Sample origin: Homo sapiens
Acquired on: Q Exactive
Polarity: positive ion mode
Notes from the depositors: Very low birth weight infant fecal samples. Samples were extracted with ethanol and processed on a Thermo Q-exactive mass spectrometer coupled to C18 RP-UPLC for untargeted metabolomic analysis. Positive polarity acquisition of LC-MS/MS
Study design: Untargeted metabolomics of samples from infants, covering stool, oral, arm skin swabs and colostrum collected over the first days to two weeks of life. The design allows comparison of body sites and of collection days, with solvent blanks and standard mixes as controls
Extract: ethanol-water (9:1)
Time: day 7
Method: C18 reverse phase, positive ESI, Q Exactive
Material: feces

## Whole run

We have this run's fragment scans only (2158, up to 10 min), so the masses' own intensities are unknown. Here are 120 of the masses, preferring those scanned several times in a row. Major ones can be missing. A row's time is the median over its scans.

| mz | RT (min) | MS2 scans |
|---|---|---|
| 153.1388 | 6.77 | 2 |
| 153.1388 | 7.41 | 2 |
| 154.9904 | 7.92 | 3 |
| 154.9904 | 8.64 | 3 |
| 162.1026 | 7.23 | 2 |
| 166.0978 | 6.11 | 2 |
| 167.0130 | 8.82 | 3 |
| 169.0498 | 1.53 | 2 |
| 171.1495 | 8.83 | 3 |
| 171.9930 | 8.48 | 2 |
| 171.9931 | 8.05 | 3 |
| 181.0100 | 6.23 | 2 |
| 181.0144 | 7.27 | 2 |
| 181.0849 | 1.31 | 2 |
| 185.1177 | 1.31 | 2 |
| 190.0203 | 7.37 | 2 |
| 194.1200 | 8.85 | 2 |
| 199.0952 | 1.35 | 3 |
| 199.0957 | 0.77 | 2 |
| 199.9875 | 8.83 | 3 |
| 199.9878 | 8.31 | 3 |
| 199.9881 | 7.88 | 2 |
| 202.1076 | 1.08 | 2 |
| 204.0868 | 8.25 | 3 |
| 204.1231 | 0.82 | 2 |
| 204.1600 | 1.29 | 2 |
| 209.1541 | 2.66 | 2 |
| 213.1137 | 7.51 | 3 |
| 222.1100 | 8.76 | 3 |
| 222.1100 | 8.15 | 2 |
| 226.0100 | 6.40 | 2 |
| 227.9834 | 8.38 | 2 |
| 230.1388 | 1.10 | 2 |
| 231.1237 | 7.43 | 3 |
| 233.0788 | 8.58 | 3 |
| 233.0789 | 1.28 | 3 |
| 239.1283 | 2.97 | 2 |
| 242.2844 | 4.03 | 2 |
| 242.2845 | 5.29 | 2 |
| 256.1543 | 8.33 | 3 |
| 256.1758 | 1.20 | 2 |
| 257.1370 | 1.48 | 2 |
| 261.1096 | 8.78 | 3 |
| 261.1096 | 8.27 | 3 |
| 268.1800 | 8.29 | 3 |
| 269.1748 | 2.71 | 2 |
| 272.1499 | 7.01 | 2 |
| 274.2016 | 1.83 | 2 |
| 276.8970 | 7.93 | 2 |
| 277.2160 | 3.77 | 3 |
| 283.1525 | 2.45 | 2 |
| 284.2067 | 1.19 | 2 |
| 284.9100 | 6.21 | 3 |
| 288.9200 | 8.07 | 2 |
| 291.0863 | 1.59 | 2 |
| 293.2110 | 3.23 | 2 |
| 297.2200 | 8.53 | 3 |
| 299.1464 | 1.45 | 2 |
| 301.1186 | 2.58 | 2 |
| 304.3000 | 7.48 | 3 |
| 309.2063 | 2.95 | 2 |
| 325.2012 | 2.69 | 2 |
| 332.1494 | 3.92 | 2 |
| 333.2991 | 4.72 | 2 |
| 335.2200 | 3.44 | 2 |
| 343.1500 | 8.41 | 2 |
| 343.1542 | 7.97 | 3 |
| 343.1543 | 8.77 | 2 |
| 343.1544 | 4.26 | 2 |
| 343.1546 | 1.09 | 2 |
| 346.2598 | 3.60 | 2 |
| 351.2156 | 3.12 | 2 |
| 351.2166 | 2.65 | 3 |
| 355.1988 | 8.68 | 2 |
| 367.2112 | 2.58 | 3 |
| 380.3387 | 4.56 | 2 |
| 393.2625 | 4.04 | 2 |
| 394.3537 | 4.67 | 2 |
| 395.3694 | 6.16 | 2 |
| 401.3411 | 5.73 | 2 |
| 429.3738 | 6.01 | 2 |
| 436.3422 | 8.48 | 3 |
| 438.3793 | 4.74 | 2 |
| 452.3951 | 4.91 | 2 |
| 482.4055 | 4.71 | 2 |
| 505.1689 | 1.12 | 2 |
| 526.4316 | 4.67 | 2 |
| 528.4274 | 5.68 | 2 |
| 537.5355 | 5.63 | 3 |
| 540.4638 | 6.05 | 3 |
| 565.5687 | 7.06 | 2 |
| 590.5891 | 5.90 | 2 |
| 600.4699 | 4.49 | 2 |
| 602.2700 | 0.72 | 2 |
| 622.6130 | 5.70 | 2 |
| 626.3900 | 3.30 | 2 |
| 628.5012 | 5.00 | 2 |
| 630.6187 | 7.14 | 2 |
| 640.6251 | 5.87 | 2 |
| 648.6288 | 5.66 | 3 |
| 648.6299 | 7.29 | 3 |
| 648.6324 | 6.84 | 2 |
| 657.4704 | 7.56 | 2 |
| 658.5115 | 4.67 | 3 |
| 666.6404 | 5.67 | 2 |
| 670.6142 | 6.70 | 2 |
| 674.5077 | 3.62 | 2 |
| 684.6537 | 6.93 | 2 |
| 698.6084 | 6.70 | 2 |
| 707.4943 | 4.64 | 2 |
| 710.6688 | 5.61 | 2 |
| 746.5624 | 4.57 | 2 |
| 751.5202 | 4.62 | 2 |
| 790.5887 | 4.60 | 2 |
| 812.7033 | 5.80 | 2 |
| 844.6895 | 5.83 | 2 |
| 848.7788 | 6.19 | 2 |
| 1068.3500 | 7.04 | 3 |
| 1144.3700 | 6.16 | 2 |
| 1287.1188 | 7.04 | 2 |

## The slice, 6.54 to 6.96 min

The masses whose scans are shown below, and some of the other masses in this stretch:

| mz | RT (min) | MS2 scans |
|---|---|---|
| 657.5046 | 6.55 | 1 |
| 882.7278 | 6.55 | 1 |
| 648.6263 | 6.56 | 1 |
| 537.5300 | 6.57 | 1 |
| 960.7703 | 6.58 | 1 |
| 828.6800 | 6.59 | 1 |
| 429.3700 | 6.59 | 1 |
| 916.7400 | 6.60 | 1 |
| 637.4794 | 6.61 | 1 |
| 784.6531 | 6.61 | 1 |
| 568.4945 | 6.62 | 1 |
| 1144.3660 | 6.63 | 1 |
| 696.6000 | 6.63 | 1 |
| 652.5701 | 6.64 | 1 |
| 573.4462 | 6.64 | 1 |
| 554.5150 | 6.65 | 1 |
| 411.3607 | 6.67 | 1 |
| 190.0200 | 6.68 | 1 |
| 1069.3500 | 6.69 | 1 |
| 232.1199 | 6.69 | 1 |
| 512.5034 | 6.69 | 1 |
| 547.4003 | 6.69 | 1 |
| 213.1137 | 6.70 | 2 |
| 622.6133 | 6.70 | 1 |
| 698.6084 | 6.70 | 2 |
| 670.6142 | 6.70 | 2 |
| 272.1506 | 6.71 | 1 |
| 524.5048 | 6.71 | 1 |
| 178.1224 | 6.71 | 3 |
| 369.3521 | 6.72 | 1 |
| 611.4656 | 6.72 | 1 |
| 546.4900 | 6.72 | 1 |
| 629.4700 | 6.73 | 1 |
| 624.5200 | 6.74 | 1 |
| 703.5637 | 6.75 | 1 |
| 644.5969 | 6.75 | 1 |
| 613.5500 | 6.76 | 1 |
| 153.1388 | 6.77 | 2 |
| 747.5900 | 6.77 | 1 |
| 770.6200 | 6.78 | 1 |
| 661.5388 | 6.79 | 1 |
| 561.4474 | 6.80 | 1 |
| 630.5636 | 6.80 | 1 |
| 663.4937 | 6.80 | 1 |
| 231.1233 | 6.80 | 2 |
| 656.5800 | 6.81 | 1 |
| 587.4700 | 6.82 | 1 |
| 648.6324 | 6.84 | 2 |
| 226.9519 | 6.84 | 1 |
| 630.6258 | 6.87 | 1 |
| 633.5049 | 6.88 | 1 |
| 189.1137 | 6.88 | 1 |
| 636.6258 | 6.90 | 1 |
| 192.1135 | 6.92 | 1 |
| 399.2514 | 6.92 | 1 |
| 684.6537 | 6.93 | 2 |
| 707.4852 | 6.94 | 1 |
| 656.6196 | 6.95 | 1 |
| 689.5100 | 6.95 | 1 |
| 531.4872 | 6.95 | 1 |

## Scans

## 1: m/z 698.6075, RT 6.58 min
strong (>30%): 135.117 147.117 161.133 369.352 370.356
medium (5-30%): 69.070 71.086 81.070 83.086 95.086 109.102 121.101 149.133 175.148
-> C45H80NO4+; most likely C45H76O4 as [M+NH4]+. No structure assigned.
Peak assignments: 369.352 C27H45+; 175.148 C13H19+; 161.133 C12H17+; 149.133 C11H17+; 147.117 C11H15+; 135.117 C10H15+; 121.101 C9H13+; 109.102 C8H13+; 95.086 C7H11+; 83.086 C6H11+; 81.070 C6H9+; 71.086 C5H11+; 69.070 C5H9+

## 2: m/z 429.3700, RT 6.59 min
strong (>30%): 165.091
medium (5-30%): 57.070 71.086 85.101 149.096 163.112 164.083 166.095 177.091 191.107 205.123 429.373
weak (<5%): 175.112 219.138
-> Ion formula C29H49O2+; adduct and structure open.
Possible structures for C29H48O2 [M+H]+ (probability): Cc1c(C)c2c(c(C)c1O)CCC(C)(C=CCC(C)CCCC(C)CCCC(C)C)O2, p=0.26; other, p=0.74
Peak assignments: 429.373 C29H49O2+ precursor; 219.138 C14H19O2+; 205.123 C13H17O2+; 191.107 C12H15O2+; 177.091 C11H13O2+; 175.112 C12H15O+; 165.091 C10H13O2+; 164.083 C10H12O2+•; 163.112 C11H15O+; 149.096 C10H13O+; 85.101 C6H13+; 71.086 C5H11+; 57.070 C4H9+

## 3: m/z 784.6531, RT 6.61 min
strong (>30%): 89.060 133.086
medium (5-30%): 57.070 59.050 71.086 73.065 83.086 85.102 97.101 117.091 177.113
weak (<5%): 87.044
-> C42H90NO11+; most likely C42H86O11 as [M+NH4]+. No structure assigned.
Possible structures for C42H86O11 [M+NH4]+ (probability): CCCCCCCCCCCCCCCCCCCCCCOCCOCCOCCOCCOCCOCCOCCOCCOCCOCCO, p=0.43; CCCCCCCCCCCCCCCCCCCCOCC(C)OCC(C)OCCOCCOCCOCCOCCOCCOCCOCCO (in silico), p=0.03; other, p=0.54
Peak assignments: 117.091 C6H13O2+; 97.101 C7H13+; 87.044 C4H7O2+; 85.102 C6H13+; 83.086 C6H11+; 73.065 C4H9O+; 71.086 C5H11+; 59.050 C3H7O+; 57.070 C4H9+

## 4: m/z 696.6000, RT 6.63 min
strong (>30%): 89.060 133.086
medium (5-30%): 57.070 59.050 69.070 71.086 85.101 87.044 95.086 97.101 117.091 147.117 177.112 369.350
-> C38H82NO9+; most likely C38H78O9 as [M+NH4]+. No structure assigned. Class: Organooxygen compounds.
Possible structures for C38H78O9 [M+NH4]+ (probability): CCCCCCCCCCCCCCCCCCCCCCOCCOCCOCCOCCOCCOCCOCCOCCO (in silico), p=0.18; other, p=0.82
Peak assignments: 369.350 C27H45+; 147.117 C11H15+; 117.091 C6H13O2+; 97.101 C7H13+; 95.086 C7H11+; 87.044 C4H7O2+; 85.101 C6H13+; 71.086 C5H11+; 69.070 C5H9+; 59.050 C3H7O+; 57.070 C4H9+

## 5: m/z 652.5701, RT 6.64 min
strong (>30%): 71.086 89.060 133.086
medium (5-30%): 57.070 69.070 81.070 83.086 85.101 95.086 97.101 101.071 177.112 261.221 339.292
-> C36H78NO8+; most likely C36H74O8 as [M+NH4]+. No structure assigned. Class: Organooxygen compounds.
Possible structures for C36H74O8 [M+NH4]+ (probability): CCCCCCCCCCCCCCCCCCCCCCOCCOCCOCCOCCOCCOCCOCCO (in silico), p=0.17; other, p=0.83
Peak assignments: 339.292 C21H39O3+; 261.221 C18H29O+; 97.101 C7H13+; 95.086 C7H11+; 85.101 C6H13+; 83.086 C6H11+; 81.070 C6H9+; 71.086 C5H11+; 69.070 C5H9+; 57.070 C4H9+

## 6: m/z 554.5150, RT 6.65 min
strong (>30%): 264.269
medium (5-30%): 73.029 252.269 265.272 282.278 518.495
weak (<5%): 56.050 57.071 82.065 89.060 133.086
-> C34H68NO4+; most likely C34H67NO4 as [M+H]+. No structure assigned.
Peak assignments: 518.495 C34H64NO2+ loss of 2 H2O; 282.278 C18H36NO+; 264.269 C18H34N+; 252.269 C17H34N+; 82.065 C5H8N+; 73.029 C3H5O2+; 57.071 C4H9+; 56.050 C3H6N+

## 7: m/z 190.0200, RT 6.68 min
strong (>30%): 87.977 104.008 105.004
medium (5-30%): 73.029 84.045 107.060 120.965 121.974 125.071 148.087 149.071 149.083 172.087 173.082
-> No annotation.

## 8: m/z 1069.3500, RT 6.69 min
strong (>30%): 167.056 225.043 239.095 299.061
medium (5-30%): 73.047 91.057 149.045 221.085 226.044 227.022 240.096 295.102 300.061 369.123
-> Reads as siloxane background ion.

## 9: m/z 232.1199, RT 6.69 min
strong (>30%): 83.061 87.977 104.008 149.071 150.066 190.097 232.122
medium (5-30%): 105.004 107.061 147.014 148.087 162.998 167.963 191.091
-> Tentative composition C11H14N5O+. This spectrum alone may not be enough to confirm it.
Peak assignments: 232.122 C11H14N5O+ precursor; 190.097 C10H12N3O+ loss of CH2N2; 150.066 C7H8N3O+ loss of C4H6N2; 149.071 C8H9N2O+ loss of C3H5N3; 148.087 C8H10N3+ loss of C3H4N2O; 107.061 C6H7N2+; 83.061 C4H7N2+

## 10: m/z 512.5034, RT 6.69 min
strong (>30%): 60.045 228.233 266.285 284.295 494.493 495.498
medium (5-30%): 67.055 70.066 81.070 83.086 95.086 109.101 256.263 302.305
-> C32H66NO3+; most likely C32H65NO3 as [M+H]+. No structure assigned. Class: Sphingolipids.
Peak assignments: 494.493 C32H64NO2+ loss of H2O; 302.305 C18H40NO2+; 284.295 C18H38NO+; 266.285 C18H36N+; 256.263 C16H34NO+; 228.233 C14H30NO+; 109.101 C8H13+; 95.086 C7H11+; 83.086 C6H11+; 81.070 C6H9+; 70.066 C4H8N+; 67.055 C5H7+; 60.045 C2H6NO+

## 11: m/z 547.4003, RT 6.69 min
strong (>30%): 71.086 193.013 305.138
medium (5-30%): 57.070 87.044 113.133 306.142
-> C33H55O6+; most likely C33H54O6 as [M+H]+. No structure assigned.
Peak assignments: 305.138 C17H21O5+; 193.013 C9H5O5+; 113.133 C8H17+; 87.044 C4H7O2+; 71.086 C5H11+; 57.070 C4H9+

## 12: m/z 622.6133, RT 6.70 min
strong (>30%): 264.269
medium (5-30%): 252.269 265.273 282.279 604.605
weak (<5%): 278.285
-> [M+H]+ of Cer 18:1;O2/22:0, C40H79NO3 (rule-based lipid annotation).
Peak assignments: 604.605 C40H78NO2+ loss of H2O; 282.279 C18H36NO+; 278.285 C19H36N+; 264.269 C18H34N+; 252.269 C17H34N+

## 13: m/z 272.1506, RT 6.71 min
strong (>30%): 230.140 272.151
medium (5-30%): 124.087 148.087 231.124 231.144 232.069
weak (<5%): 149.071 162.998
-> Tentative composition C14H18N5O+. This ion alone may not settle the call.
Peak assignments: 272.151 C14H18N5O+ precursor; 231.124 C12H15N4O+ loss of C2H3N; 230.140 C12H16N5+ loss of C2H2O; 149.071 C8H9N2O+; 148.087 C8H10N3+; 124.087 C6H10N3+

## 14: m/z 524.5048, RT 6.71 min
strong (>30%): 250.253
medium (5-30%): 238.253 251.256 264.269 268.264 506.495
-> C33H66NO3+; most likely C33H65NO3 as [M+H]+. No structure assigned. Class: Sphingolipids.
Peak assignments: 506.495 C33H64NO2+ loss of H2O; 268.264 C17H34NO+; 264.269 C18H34N+; 250.253 C17H32N+; 238.253 C16H32N+

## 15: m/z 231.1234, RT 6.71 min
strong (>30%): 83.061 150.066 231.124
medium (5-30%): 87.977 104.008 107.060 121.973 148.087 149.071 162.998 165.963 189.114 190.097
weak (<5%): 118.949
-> C12H15N4O+; most likely C12H14N4O as [M+H]+. No structure assigned. This scan alone may not settle the call.
Peak assignments: 231.124 C12H15N4O+ precursor; 190.097 C10H12N3O+ loss of C2H3N; 189.114 C10H13N4+ loss of C2H2O; 150.066 C7H8N3O+ loss of C5H7N; 149.071 C8H9N2O+ loss of C4H6N2; 148.087 C8H10N3+ loss of C4H5NO; 107.060 C6H7N2+; 83.061 C4H7N2+

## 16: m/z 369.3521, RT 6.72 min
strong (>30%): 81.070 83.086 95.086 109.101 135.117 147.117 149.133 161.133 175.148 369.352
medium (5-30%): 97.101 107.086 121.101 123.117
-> Ion formula C27H45+; adduct and structure open. Class: Steroids and steroid derivatives.
Peak assignments: 369.352 C27H45+ precursor; 175.148 C13H19+; 161.133 C12H17+; 149.133 C11H17+; 147.117 C11H15+; 135.117 C10H15+; 123.117 C9H15+; 121.101 C9H13+; 109.101 C8H13+; 107.086 C8H11+; 97.101 C7H13+; 95.086 C7H11+; 83.086 C6H11+; 81.070 C6H9+

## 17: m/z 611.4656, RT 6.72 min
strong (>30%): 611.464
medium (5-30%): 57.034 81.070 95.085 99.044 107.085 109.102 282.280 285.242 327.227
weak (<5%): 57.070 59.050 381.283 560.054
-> Candidate ion formulas, none certain: C34H63N2O7+ 0.11. Low-mass fragments fit 109.102 C8H13+, 107.085 C8H11+, 95.085 C7H11+, 81.070 C6H9+, 59.050 C3H7O+, 57.070 C4H9+, 57.034 C3H5O+.

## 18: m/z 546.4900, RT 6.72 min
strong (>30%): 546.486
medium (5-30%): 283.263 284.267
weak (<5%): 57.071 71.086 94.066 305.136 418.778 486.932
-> Comes out with scan 14, and the two masses fit one molecule, C33H65NO3, as [M+H]+ there and [M+Na]+ here. So this ion is probably C33H65NNaO3+.

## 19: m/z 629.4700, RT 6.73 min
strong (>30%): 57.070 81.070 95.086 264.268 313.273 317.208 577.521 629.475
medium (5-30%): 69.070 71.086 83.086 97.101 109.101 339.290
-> Low-mass fragments fit 109.101 C8H13+, 97.101 C7H13+, 95.086 C7H11+, 83.086 C6H11+, 81.070 C6H9+, 71.086 C5H11+, 69.070 C5H9+, 57.070 C4H9+.

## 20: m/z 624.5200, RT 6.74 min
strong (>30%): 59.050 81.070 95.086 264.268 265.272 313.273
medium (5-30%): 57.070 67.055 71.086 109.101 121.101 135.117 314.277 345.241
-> Tentative composition C37H70NO6+.
Peak assignments: 313.273 C19H37O3+; 264.268 C18H34N+; 135.117 C10H15+; 121.101 C9H13+; 109.101 C8H13+; 95.086 C7H11+; 81.070 C6H9+; 71.086 C5H11+; 67.055 C5H7+; 59.050 C3H7O+; 57.070 C4H9+

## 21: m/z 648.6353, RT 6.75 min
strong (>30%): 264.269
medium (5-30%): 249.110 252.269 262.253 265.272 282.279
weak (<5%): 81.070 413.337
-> C42H82NO3+; most likely C42H81NO3 as [M+H]+. No structure assigned. Class: Sphingolipids.
Peak assignments: 282.279 C18H36NO+; 264.269 C18H34N+; 262.253 C18H32N+; 252.269 C17H34N+; 81.070 C6H9+

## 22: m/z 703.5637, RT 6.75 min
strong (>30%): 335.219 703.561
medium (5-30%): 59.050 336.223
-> Comes out with scan 1, and together they fit one molecule, C45H76O4, as [M+NH4]+ there and [M+Na]+ here. That would make the ion C45H76NaO4+.
Peak assignments: 703.561 C45H76NaO4+ precursor; 335.219 C18H32NaO4+; 59.050 C3H7O+

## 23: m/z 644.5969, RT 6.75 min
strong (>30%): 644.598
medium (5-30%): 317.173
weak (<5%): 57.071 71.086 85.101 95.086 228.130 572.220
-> Comes out with scan 12, and together they fit one molecule, C40H79NO3, as [M+H]+ there and [M+Na]+ here. So this ion is probably C40H79NNaO3+.

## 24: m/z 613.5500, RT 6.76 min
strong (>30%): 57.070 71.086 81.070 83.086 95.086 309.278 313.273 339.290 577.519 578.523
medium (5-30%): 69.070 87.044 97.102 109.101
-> Low-mass fragments fit 109.101 C8H13+, 97.102 C7H13+, 95.086 C7H11+, 87.044 C4H7O2+, 83.086 C6H11+, 81.070 C6H9+, 71.086 C5H11+, 69.070 C5H9+, 57.070 C4H9+.

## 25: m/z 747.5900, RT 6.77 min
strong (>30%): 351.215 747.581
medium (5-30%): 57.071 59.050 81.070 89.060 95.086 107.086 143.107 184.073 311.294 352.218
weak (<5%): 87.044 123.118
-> Low-mass fragments fit 107.086 C8H11+, 95.086 C7H11+, 89.060 C4H9O2+, 81.070 C6H9+, 59.050 C3H7O+, 57.071 C4H9+.

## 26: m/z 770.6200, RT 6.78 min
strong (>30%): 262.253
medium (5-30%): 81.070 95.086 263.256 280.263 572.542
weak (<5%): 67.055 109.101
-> C44H84NO9+; most likely C44H83NO9 as [M+H]+. No structure assigned.
Peak assignments: 572.542 C38H70NO2+; 280.263 C18H34NO+; 262.253 C18H32N+; 109.101 C8H13+; 95.086 C7H11+; 81.070 C6H9+; 67.055 C5H7+

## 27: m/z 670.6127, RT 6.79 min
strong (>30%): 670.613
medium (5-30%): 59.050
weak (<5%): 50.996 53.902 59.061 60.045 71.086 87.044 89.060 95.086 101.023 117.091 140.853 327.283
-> Likely the lipid Cer 42:2;O2 (C42H81NO3, [M+Na]+). This ion alone may not settle the call.
Peak assignments: 670.613 C42H81NNaO3+ precursor; 117.091 C6H13O2+; 101.023 C4H5O3+; 95.086 C7H11+; 87.044 C4H7O2+; 71.086 C5H11+; 60.045 C2H6NO+; 59.050 C3H7O+

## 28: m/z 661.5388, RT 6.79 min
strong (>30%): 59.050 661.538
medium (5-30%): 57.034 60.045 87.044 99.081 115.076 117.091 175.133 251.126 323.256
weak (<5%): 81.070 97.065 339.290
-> Tentative composition C39H74NaO6+.
Peak assignments: 661.538 C39H74NaO6+ precursor; 323.256 C18H36NaO3+; 251.126 C12H20NaO4+; 175.133 C9H19O3+; 117.091 C6H13O2+; 115.076 C6H11O2+; 99.081 C6H11O+; 97.065 C6H9O+; 87.044 C4H7O2+; 81.070 C6H9+; 59.050 C3H7O+; 57.034 C3H5O+

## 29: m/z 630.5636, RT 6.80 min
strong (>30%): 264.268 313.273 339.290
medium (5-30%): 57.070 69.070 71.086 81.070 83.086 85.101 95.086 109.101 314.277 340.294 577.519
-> Ion formula C37H76NO6+; adduct and structure open. Class: Glycerolipids.
Peak assignments: 577.519 C37H69O4+ loss of 2 H2O + NH3; 339.290 C21H39O3+; 313.273 C19H37O3+; 264.268 C18H34N+; 109.101 C8H13+; 95.086 C7H11+; 85.101 C6H13+; 83.086 C6H11+; 81.070 C6H9+; 71.086 C5H11+; 69.070 C5H9+; 57.070 C4H9+

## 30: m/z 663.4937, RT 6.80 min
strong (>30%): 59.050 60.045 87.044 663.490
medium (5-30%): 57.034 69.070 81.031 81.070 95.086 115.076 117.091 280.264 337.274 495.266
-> Tentative composition C36H68N2NaO7+.
Possible structures for C36H68N2O7 [M+Na]+ (probability): CC(C)CCCCCCCCCCCC(=O)OC(CCCCCCCCCCC(C)C)CC(=O)NCC(=O)NC(CO)C(=O)O, p=0.14; Topostin D (D640), CCCCCCCCCCCCCC(CC(=O)NCC(=O)NC(CO)C(=O)O)OC(=O)CCCCCCCCCCCC(C)C, p=0.04; other, p=0.82
Peak assignments: 663.490 C36H68N2NaO7+ precursor; 337.274 C21H37O3+; 280.264 C18H34NO+; 117.091 C6H13O2+; 115.076 C6H11O2+; 95.086 C7H11+; 87.044 C4H7O2+; 81.070 C6H9+; 81.031 C3H6NaO+; 69.070 C5H9+; 60.045 C2H6NO+; 59.050 C3H7O+; 57.034 C3H5O+

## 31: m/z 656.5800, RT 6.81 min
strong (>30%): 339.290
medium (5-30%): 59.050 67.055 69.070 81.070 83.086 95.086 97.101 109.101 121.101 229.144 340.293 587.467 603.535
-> Tentative composition C39H78NO6+.
Peak assignments: 603.535 C39H71O4+ loss of 2 H2O + NH3; 339.290 C21H39O3+; 229.144 C12H21O4+; 121.101 C9H13+; 109.101 C8H13+; 97.101 C7H13+; 95.086 C7H11+; 83.086 C6H11+; 81.070 C6H9+; 69.070 C5H9+; 67.055 C5H7+; 59.050 C3H7O+

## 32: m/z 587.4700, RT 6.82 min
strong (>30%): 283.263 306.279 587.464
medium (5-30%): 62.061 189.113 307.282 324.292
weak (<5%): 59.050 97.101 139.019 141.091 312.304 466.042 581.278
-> Low-mass fragments fit 97.101 C7H13+, 62.061 C2H8NO+, 59.050 C3H7O+.

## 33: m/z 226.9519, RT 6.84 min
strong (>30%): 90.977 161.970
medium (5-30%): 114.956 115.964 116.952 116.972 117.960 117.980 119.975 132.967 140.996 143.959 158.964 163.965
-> Reads as salt cluster ion.

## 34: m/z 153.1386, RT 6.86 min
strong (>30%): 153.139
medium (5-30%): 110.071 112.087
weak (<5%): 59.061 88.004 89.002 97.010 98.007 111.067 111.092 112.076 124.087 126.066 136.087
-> Tentative composition C9H17N2+. This scan alone may not settle the call.

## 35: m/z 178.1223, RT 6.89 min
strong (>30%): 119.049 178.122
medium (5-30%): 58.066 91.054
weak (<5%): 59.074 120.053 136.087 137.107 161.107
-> Ion formula C11H16NO+; adduct and structure open.
Possible structures for C11H16NO [M]+ (probability): (2-formylphenyl)methyl-trimethylazanium, C[N+](C)(C)Cc1ccccc1C=O, p=0.08; (3-formylphenyl)methyl-trimethylazanium, C[N+](C)(C)Cc1cccc(C=O)c1, p=0.05; other, p=0.87
Peak assignments: 178.122 C11H16NO+ precursor; 119.049 C8H7O+ loss of C3H9N; 91.054 C7H7+ loss of C4H9NO; 58.066 C3H8N+

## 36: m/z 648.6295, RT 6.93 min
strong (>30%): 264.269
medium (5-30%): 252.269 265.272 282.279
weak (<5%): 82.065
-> Cer 18:1;O2/24:1, C42H81NO3, [M+H]+; ceramide by its class-specific fragments.
Peak assignments: 282.279 C18H36NO+; 264.269 C18H34N+; 252.269 C17H34N+; 82.065 C5H8N+

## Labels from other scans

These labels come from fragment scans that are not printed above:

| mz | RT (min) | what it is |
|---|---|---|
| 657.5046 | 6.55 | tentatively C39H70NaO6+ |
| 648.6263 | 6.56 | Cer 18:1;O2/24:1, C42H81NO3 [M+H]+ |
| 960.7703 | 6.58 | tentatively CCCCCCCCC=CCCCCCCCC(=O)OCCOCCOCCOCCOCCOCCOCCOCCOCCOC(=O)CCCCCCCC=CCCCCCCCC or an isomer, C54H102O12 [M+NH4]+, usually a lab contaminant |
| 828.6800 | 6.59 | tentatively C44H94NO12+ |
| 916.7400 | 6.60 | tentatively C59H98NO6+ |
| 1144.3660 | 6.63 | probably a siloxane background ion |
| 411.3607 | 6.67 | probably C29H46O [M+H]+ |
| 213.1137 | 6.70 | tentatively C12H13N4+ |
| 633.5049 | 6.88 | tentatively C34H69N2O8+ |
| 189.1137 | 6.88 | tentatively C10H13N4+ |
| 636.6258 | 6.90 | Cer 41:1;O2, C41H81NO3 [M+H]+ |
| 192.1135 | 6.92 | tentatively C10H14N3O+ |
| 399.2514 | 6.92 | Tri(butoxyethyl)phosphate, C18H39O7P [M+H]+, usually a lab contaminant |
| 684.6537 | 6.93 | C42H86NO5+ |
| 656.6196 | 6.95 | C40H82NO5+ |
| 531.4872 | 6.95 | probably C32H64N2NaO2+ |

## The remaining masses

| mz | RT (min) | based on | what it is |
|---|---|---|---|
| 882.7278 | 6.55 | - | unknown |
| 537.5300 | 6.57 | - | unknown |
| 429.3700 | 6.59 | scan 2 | C29H49O2+ |
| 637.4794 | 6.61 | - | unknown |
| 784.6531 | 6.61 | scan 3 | probably C42H86O11 [M+NH4]+ |
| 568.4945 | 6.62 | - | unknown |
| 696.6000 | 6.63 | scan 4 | probably C38H78O9 [M+NH4]+ |
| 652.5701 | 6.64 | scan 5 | probably C36H74O8 [M+NH4]+ |
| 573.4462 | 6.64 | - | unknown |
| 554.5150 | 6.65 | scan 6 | probably C34H67NO4 [M+H]+ |
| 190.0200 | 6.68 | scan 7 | unknown |
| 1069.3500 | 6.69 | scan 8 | probably a siloxane background ion |
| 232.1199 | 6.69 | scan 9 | tentatively C11H14N5O+ |
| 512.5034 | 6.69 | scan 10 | probably C32H65NO3 [M+H]+ |
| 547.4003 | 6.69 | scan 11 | probably C33H54O6 [M+H]+ |
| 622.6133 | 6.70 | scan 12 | Cer 18:1;O2/22:0, C40H79NO3 [M+H]+ |
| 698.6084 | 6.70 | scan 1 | probably C45H76O4 [M+NH4]+ |
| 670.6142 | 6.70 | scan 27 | likely Cer 42:2;O2, C42H81NO3 [M+Na]+ |
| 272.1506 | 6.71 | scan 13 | tentatively C14H18N5O+ |
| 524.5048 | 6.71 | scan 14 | probably C33H65NO3 [M+H]+ |
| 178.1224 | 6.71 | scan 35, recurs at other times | C11H16NO+ (perhaps background, or a peak's tail) |
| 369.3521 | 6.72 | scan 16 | C27H45+ |
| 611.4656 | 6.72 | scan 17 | unknown |
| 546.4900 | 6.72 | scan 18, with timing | probably [M+Na]+ of the molecule that gives 524.5048 (C33H65NO3) |
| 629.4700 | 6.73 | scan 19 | unknown |
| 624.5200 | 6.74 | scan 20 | tentatively C37H70NO6+ |
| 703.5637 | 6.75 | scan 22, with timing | probably [M+Na]+ of the molecule that gives 698.6084 (C45H76O4) |
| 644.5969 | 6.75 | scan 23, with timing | probably [M+Na]+ of the molecule that gives 622.6133 (Cer 18:1;O2/22:0) |
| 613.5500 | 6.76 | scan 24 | unknown |
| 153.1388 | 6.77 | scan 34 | tentatively C9H17N2+ |
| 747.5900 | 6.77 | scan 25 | unknown |
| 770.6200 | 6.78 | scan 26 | probably C44H83NO9 [M+H]+ |
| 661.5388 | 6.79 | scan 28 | tentatively C39H74NaO6+ |
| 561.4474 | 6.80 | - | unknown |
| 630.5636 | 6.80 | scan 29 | C37H76NO6+ |
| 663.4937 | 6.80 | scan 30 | tentatively C36H68N2NaO7+ |
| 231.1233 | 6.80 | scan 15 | probably C12H14N4O [M+H]+ |
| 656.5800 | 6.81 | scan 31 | tentatively C39H78NO6+ |
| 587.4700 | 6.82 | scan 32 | unknown |
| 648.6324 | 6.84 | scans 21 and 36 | Cer 18:1;O2/24:1, C42H81NO3 [M+H]+ |
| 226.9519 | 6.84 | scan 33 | probably a salt cluster ion |
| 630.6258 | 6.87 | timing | probably [M+H-H2O]+ of the molecule that gives 648.6324 (Cer 18:1;O2/24:1) |
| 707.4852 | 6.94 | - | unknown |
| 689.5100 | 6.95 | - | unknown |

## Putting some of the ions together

- At 6.70 min, 2 masses probably come from one molecule, Cer 18:1;O2/22:0 (C40H79NO3): 622.6133 [M+H]+ and 644.5969 [M+Na]+.
- At 6.70 min, 2 masses probably come from one molecule, C45H76O4: 698.6084 [M+NH4]+ and 703.5637 [M+Na]+.
- At 6.71 min, 2 masses probably come from one molecule, C33H65NO3: 524.5048 [M+H]+ and 546.4900 [M+Na]+.
- At 6.84 min, 2 masses probably come from one molecule, Cer 18:1;O2/24:1 (C42H81NO3): 648.6324 [M+H]+ and 630.6258 [M+H-H2O]+.